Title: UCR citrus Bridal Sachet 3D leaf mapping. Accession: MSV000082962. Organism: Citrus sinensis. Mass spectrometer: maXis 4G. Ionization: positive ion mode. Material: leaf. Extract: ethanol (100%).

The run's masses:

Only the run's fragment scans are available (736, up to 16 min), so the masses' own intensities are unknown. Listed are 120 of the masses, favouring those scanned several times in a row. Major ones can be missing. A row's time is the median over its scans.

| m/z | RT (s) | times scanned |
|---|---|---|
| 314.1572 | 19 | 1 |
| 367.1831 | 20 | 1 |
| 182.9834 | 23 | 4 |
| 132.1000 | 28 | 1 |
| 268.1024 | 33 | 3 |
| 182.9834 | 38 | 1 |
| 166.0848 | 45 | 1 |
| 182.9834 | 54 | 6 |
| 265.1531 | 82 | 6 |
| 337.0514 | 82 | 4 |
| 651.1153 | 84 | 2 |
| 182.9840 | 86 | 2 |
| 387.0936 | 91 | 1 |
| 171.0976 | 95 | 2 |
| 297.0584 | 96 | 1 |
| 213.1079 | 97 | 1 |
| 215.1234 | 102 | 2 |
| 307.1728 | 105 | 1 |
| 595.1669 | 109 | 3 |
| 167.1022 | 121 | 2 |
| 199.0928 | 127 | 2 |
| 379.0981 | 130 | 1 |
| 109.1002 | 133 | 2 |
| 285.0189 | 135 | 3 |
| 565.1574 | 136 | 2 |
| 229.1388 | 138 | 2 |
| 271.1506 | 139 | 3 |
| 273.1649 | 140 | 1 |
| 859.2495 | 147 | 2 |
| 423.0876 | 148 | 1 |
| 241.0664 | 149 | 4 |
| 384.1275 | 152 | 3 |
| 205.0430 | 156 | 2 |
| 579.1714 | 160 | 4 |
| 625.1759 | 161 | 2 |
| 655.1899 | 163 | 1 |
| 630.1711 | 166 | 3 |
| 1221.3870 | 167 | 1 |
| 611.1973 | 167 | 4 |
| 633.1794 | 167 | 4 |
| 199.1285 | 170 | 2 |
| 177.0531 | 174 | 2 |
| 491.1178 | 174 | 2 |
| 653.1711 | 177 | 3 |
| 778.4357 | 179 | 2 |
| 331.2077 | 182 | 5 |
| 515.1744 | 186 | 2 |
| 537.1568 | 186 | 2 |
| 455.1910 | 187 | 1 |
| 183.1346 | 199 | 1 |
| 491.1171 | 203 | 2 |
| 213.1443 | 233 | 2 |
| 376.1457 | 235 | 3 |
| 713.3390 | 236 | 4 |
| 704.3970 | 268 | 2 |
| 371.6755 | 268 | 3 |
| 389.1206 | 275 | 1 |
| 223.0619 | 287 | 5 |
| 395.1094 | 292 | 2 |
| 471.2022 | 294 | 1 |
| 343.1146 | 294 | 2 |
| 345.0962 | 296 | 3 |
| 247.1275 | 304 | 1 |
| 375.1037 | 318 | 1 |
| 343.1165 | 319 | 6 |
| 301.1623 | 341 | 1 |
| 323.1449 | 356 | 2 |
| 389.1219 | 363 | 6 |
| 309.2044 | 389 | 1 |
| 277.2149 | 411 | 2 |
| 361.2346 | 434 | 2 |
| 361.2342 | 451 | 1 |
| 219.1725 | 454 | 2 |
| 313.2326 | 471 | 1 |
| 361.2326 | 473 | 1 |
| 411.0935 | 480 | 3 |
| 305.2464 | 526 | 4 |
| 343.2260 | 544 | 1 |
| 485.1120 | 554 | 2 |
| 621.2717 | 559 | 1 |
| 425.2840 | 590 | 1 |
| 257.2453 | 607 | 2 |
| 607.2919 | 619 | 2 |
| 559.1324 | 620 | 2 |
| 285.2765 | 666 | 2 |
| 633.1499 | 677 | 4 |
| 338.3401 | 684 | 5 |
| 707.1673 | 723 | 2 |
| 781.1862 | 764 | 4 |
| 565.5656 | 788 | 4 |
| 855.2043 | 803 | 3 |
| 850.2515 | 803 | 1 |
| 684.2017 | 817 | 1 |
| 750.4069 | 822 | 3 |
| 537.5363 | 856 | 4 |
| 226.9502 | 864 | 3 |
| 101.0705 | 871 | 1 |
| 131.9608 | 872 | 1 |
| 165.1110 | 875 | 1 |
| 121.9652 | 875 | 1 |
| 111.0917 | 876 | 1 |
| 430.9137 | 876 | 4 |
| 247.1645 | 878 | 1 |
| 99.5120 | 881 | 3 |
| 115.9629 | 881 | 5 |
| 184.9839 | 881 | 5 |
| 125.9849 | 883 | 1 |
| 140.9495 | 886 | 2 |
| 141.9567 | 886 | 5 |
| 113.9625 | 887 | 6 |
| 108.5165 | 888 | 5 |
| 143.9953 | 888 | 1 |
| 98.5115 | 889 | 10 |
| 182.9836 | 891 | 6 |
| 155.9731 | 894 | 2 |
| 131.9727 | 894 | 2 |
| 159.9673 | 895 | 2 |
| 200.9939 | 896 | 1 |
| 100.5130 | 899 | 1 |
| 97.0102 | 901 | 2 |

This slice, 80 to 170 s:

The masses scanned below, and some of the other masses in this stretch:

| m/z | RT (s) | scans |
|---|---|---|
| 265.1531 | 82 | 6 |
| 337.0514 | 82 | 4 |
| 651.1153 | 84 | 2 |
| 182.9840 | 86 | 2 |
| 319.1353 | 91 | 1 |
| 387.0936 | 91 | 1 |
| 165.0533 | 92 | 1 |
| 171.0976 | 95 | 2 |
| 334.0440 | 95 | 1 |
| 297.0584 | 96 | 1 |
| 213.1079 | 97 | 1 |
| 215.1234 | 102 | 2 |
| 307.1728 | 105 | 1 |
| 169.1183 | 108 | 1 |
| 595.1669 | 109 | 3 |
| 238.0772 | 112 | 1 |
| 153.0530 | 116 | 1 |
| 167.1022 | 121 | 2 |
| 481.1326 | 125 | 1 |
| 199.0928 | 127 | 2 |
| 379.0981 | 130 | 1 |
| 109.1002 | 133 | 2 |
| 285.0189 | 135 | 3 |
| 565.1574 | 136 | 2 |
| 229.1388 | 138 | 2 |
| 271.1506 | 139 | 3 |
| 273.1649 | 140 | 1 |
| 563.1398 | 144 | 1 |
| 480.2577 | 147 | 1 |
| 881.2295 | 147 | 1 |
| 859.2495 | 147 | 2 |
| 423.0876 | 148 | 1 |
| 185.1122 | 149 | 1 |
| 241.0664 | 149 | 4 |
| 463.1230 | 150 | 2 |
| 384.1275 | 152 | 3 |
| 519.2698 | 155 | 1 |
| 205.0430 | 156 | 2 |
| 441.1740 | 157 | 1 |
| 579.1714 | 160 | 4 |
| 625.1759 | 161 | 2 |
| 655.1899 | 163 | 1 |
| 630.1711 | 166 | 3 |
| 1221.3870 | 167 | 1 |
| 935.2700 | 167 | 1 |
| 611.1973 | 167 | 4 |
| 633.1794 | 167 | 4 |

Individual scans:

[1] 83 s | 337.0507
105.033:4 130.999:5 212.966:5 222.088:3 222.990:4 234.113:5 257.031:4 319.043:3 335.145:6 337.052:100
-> Composition C13H14NaO9+; not identified further. Another ion of the same compound would help confirm this.

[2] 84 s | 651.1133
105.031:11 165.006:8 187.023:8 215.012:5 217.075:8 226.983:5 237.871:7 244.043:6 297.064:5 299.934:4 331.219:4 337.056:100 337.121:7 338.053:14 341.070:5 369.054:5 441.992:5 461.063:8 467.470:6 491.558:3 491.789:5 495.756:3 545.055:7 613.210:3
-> Ion formula probably C26H28NaO18+. A better scan would help confirm this.
Peaks:
  105.031 C5H6NaO+
  187.023 C7H7O6+
  337.056 C15H13O9+
  369.054 C17H14NaO8+
  461.063 C19H18NaO12+

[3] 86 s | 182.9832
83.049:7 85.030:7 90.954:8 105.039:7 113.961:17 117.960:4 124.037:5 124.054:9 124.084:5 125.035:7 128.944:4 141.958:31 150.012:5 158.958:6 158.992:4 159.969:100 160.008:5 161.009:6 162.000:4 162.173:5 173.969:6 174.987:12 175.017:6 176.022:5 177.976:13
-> Likely inorganic or metal-containing ion. A better scan would help confirm this.

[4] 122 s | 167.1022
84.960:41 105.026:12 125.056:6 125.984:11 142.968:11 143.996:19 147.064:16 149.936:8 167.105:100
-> Ion formula probably C6H11N6+. A better scan would help confirm this.

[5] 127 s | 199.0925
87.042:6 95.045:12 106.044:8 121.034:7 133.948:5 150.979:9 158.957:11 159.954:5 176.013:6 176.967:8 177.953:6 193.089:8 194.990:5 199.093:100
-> Ion formula probably C8H16NaO4+. Another ion of the same compound would help confirm this.

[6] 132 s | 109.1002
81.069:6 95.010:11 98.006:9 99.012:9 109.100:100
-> Composition C8H13+; not identified further. A better scan would help confirm this.

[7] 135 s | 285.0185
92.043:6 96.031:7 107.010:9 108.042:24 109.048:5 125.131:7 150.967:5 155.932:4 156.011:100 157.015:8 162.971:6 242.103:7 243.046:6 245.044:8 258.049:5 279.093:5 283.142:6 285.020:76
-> Tentatively Sulfaclozine, Nc1ccc(S(=O)(=O)Nc2cncc(Cl)n2)cc1 or a related isomer (C10H9ClN4O2S, [M+H]+).
Peaks:
  156.011 C6H6NO2S+
  162.971 C4H4ClN2OS+
  285.020 precursor

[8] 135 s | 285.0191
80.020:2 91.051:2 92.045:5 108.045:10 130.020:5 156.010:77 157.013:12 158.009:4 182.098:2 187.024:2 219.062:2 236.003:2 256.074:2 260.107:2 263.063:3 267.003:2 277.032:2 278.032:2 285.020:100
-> Tentatively Sulfaclozine, Nc1ccc(S(=O)(=O)Nc2cncc(Cl)n2)cc1 (C10H9ClN4O2S, [M+H]+). A better scan would help confirm this.
Structure candidates for C10H9ClN4O2S [M+H]+, most likely first:
  Sulfaclozine, Nc1ccc(S(=O)(=O)Nc2cncc(Cl)n2)cc1 (0.53)
  Sulfachloropyridazine, Nc1ccc(S(=O)(=O)Nc2ccc(Cl)nn2)cc1 (0.29)
  sulfachlorpyrazine, Nc1ccc(S(=O)(=O)Nc2cnc(Cl)cn2)cc1 (0.04)
  not listed (0.14)
Peaks:
  108.045 C6H6NO+
  156.010 C6H6NO2S+
  285.020 precursor

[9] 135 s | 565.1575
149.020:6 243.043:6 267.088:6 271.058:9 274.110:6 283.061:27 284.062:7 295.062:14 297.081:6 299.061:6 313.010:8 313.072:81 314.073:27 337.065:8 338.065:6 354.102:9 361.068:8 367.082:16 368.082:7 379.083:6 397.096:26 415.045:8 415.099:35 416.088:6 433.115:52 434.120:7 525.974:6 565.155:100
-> C26H29O14+; most likely C26H28O14 as [M+H]+. No structure assigned.
Structure candidates for C26H28O14 [M+H]+, most likely first:
  Isovitexin 2''-O-arabinoside, O=c1cc(-c2ccc(O)cc2)oc2cc(O)c(C3OC(CO)C(O)C(O)C3OC3OCC(O)C(O)C3O)c(O)c12 (0.10)
  O=c1cc(-c2ccc(O)cc2)oc2c(C3OC(CO)C(O)C(O)C3OC3OCC(O)C(O)C3O)c(O)cc(O)c12 (0.06)
  O=c1cc(-c2ccc(O)cc2)oc2c(C3OC(CO)C(O)C(O)C3OC3OC(CO)C(O)C3O)c(O)cc(O)c12 (0.04)
  not listed (0.80)
Peaks:
  267.088 C13H15O6+
  271.058 C15H11O5+
  283.061 C16H11O5+
  295.062 C17H11O5+
  297.081 C10H17O10+
  299.061 C9H15O11+
  313.072 C17H13O6+
  367.082 C20H15O7+
  379.083 C14H19O12+
  397.096 C14H21O13+
  415.045 C16H15O13+
  415.099 C21H19O9+
  433.115 C21H21O10+
  565.155 precursor

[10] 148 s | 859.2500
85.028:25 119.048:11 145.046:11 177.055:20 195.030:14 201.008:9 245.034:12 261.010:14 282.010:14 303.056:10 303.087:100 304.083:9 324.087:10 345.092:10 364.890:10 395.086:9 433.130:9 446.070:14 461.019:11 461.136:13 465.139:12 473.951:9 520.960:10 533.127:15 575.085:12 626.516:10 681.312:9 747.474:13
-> Ion formula probably C37H47O23+. A better scan would help confirm this.
Peaks:
  85.028 C4H5O2+
  119.048 C8H7O+
  177.055 C10H9O3+
  195.030 C9H7O5+
  303.056 C8H15O12+
  303.087 C16H15O6+
  461.019 C16H13O16+
  461.136 C30H21O5+
  533.127 C25H25O13+
  575.085 C22H23O18+

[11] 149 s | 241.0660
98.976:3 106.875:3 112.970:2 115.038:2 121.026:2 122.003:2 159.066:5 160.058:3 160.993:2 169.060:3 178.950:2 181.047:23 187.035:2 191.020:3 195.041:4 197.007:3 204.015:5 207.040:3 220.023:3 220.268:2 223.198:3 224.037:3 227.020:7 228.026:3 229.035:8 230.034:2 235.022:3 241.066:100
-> Precursor loses 3 H2O to 187.035. Formula: undetermined. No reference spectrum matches.

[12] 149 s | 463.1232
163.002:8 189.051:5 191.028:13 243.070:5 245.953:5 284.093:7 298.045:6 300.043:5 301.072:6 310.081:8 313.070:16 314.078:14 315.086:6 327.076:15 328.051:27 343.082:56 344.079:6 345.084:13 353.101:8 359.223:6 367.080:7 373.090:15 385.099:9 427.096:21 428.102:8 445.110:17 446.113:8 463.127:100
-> Precursor loses H2O to 445.110, C6H10O5 to 301.072. Formula: undetermined. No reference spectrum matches.

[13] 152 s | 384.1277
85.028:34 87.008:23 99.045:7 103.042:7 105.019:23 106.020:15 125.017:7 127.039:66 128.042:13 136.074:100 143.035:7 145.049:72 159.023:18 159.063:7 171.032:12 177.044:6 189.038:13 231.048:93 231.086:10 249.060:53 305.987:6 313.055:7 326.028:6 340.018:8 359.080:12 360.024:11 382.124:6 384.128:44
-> Ion formula probably C17H22NO9+.
Peaks:
  85.028 C4H5O2+
  87.008 C3H3O3+
  99.045 C5H7O2+
  105.019 C3H5O4+
  127.039 C6H7O3+
  136.074 C8H10NO+
  143.035 C6H7O4+
  145.049 C6H9O4+
  189.038 C7H9O6+
  231.048 C9H11O7+
  231.086 C10H15O6+
  249.060 C9H13O8+
  313.055 C13H13O9+ (C4H9N lost)

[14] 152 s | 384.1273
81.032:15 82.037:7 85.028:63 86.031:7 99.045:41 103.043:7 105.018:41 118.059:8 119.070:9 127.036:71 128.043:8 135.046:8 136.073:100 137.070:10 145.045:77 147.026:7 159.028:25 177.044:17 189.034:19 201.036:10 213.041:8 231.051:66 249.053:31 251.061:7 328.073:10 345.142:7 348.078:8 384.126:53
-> Composition C17H22NO9+; not identified further. A better scan would help confirm this.
Peaks:
  85.028 C4H5O2+
  99.045 C5H7O2+
  105.018 C3H5O4+
  119.070 C5H11O3+
  159.028 C6H7O5+
  249.053 C16H9O3+
  384.126 precursor

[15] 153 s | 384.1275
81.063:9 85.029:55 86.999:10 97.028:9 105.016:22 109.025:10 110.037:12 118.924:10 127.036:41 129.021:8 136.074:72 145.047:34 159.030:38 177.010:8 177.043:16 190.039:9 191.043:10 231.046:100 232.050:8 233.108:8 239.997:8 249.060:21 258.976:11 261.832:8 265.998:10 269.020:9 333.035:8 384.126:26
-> Composition C17H22NO9+; not identified further. A better scan would help confirm this.
Peaks:
  85.029 C4H5O2+
  97.028 C5H5O2+
  105.016 C3H5O4+
  136.074 C8H10NO+
  249.060 C9H13O8+
  384.126 precursor

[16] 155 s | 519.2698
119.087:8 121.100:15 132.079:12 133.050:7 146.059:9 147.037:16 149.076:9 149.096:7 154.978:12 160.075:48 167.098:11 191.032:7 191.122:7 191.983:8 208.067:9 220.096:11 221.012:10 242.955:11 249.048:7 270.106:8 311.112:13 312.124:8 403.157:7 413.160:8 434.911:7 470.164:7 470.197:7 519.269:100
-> C27H39N2O8+; most likely C27H38N2O8 as [M+H]+. No structure assigned. A better scan would help confirm this.
Peaks:
  121.100 C9H13+
  132.079 C9H10N+
  133.050 C5H9O4+
  146.059 C9H8NO+
  149.096 C10H13O+
  160.075 C10H10NO+
  191.032 C10H7O4+
  220.096 C12H14NO3+
  249.048 C11H9N2O5+
  311.112 C15H19O7+
  312.124 C18H18NO4+
  519.269 precursor

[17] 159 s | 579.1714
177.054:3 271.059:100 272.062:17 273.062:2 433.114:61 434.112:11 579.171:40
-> Tentatively Isorhoifolin, CC1OC(OCC2OC(Oc3cc(O)c4c(=O)cc(-c5ccc(O)cc5)oc4c3)C(O)C(O)C2O)C(O)C(O)C1O or a related isomer (C27H30O14, [M+H]+).
Peaks:
  271.059 C15H11O5+
  433.114 C21H21O10+
  579.171 precursor

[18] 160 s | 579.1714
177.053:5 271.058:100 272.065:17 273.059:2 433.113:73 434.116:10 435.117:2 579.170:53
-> Tentatively Isorhoifolin, CC1OC(OCC2OC(Oc3cc(O)c4c(=O)cc(-c5ccc(O)cc5)oc4c3)C(O)C(O)C2O)C(O)C(O)C1O or a related isomer (C27H30O14, [M+H]+).
Peaks:
  177.053 C10H9O3+
  271.058 C15H11O5+
  433.113 C21H21O10+
  579.170 precursor

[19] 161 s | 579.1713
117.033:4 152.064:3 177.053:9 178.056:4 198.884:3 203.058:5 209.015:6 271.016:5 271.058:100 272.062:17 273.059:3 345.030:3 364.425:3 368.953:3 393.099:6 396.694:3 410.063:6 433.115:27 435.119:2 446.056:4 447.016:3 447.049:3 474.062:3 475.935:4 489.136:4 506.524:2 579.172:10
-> Tentatively Isorhoifolin, CC1OC(OCC2OC(Oc3cc(O)c4c(=O)cc(-c5ccc(O)cc5)oc4c3)C(O)C(O)C2O)C(O)C(O)C1O or a related isomer (C27H30O14, [M+H]+).
Peaks:
  177.053 C10H9O3+
  271.058 C15H11O5+
  393.099 C15H21O12+
  433.115 C21H21O10+
  489.136 C24H25O11+ (C3H6O3 lost)
  579.172 precursor

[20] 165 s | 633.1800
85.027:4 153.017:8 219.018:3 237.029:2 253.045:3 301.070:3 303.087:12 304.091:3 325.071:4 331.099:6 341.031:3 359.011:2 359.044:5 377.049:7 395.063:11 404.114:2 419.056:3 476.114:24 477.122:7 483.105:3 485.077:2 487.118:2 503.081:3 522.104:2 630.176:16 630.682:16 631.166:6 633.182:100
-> [M+Na]+ of C28H34O15; probably COc1cc(C2CC(=O)c3c(O)cc(OC4OC(CO)C(O)C(O)C4OC4OC(C)C(O)C(O)C4O)cc3O2)ccc1O or a near isomer.
Peaks:
  153.017 C7H5O4+
  253.045 C13H10NaO4+
  303.087 C16H15O6+
  359.011 C9H11O15+
  395.063 C17H15O11+
  487.118 C22H24NaO11+
  503.081 C21H20NaO13+
  633.182 precursor

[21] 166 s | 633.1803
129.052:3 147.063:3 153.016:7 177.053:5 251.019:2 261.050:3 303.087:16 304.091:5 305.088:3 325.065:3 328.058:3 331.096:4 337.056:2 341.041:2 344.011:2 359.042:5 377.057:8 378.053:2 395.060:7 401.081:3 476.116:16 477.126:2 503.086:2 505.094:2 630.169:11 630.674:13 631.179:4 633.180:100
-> [M+Na]+ of C28H34O15; probably COc1cc(C2CC(=O)c3c(O)cc(OC4OC(CO)C(O)C(O)C4OC4OC(C)C(O)C(O)C4O)cc3O2)ccc1O or a near isomer.
Peaks:
  129.052 C4H10NaO3+
  153.016 C5H6NaO4+
  177.053 C10H9O3+
  251.019 C11H7O7+
  261.050 C15H10NaO3+
  303.087 C16H15O6+
  305.088 C12H17O9+
  337.056 C15H13O9+
  377.057 C10H17O15+
  401.081 C18H18NaO9+
  477.126 C19H25O14+

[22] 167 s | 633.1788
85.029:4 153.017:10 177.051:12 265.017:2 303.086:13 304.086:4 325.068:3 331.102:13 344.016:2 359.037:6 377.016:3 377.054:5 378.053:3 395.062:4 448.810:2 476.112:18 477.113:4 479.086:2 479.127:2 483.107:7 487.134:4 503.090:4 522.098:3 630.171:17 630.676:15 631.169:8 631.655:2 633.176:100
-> [M+Na]+ of C28H34O15; probably COc1cc(C2CC(=O)c3c(O)cc(OC4OC(CO)C(O)C(O)C4OC4OC(C)C(O)C(O)C4O)cc3O2)ccc1O or a near isomer.
Peaks:
  85.029 C4H5O2+
  153.017 C7H5O4+
  177.051 C8H10NaO3+
  303.086 C16H15O6+
  331.102 C14H19O9+
  377.016 C16H9O11+
  395.062 C17H15O11+

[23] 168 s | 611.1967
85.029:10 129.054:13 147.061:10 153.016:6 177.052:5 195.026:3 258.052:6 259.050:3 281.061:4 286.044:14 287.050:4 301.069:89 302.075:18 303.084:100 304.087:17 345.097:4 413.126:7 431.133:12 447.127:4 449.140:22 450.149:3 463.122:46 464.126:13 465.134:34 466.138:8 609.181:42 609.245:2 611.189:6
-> Comes out with scan 20, and the two masses fit one molecule, C28H34O15, as [M+Na]+ there and [M+H]+ here. Without that clue: [M+H]+ of C28H34O15; probably Hesperidin, COc1ccc(C2CC(=O)c3c(O)cc(OC4OC(COC5OC(C)C(O)C(O)C5O)C(O)C(O)C4O)cc3O2)cc1O or a near isomer. Class: Flavonoids.
Structure candidates for C28H34O15 [M+H]+, most likely first:
  Hesperidin, COc1ccc(C2CC(=O)c3c(O)cc(OC4OC(COC5OC(C)C(O)C(O)C5O)C(O)C(O)C4O)cc3O2)cc1O (0.35)
  Neohesperidin, COc1ccc(C2CC(=O)c3c(O)cc(OC4OC(CO)C(O)C(O)C4OC4OC(C)C(O)C(O)C4O)cc3O2)cc1O (0.04)
  Clematin, COc1cc(C2CC(=O)c3c(O)cc(OC4OC(COC5OC(C)C(O)C(O)C5O)C(O)C(O)C4O)cc3O2)ccc1O (0.04)
  COc1ccc(C=CC(=O)c2c(O)cc(OC3OC(CO)C(O)C(O)C3OC3OC(C)C(O)C(O)C3O)cc2O)cc1O (0.04)
  not listed (0.53)
Peaks:
  85.029 C4H5O2+
  129.054 C6H9O3+
  177.052 C10H9O3+
  301.069 C16H13O6+
  303.084 C16H15O6+
  345.097 C18H17O7+
  431.133 C22H23O9+
  449.140 C22H25O10+
  463.122 C22H23O11+
  465.134 C22H25O11+
  611.189 precursor

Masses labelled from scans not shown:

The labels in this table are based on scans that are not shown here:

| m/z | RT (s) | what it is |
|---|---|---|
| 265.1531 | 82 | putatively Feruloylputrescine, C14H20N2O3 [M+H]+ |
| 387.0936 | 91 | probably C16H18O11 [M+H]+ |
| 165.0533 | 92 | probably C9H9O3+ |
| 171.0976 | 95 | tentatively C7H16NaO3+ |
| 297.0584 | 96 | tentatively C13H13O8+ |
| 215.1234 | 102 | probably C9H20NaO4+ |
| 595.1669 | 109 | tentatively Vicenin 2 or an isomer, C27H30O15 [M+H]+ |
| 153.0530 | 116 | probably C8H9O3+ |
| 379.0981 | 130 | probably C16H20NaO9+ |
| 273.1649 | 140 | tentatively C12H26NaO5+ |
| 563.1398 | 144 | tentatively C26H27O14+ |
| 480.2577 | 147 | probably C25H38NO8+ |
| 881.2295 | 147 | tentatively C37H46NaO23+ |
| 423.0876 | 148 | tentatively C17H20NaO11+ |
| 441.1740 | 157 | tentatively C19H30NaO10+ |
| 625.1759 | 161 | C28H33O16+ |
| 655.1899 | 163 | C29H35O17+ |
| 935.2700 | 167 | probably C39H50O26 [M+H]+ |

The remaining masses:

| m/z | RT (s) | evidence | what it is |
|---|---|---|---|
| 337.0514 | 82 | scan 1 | probably C13H14NaO9+ |
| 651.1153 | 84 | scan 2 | tentatively C26H28NaO18+ |
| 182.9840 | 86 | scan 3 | probably an inorganic or metal-containing ion |
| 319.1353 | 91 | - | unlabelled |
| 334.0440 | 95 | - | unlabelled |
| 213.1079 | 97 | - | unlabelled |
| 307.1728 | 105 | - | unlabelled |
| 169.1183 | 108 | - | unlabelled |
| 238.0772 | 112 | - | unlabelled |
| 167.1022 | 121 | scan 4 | tentatively C6H11N6+ |
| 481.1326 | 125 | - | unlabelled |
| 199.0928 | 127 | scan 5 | tentatively C8H16NaO4+ |
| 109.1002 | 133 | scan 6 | probably C8H13+ |
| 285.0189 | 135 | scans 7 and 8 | tentatively Sulfaclozine or an isomer, C10H9ClN4O2S [M+H]+, often an added standard |
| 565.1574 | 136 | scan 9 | probably C26H28O14 [M+H]+ |
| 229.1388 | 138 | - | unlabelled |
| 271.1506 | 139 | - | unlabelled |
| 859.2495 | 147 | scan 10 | tentatively C37H47O23+ |
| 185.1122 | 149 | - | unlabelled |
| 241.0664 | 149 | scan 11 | unlabelled |
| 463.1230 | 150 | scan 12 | unlabelled |
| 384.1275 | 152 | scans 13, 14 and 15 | tentatively C17H22NO9+ |
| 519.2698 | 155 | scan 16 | probably C27H38N2O8 [M+H]+ |
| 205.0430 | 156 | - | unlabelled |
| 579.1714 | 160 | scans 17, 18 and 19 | tentatively Isorhoifolin or an isomer, C27H30O14 [M+H]+ |
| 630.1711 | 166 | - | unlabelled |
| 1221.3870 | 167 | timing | probably [2M+H]+ of the molecule that gives 611.1973 (likely Hesperidin or an isomer) |
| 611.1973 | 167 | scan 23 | likely Hesperidin or an isomer, C28H34O15 [M+H]+ |
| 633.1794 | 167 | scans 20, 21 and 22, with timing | likely COc1cc(C2CC(=O)c3c(O)cc(OC4OC(CO)C(O)C(O)C4OC4OC(C)C(O)C(O)C4O)cc3O2)ccc1O or an isomer, C28H34O15 [M+Na]+, though it may just be [M+Na]+ of the molecule that gives 611.1973 (likely Hesperidin or an isomer) |

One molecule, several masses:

- At 167 s, 2 masses probably come from one molecule, likely Hesperidin or an isomer (C28H34O15): 611.1973 [M+H]+ and 1221.3870 [2M+H]+.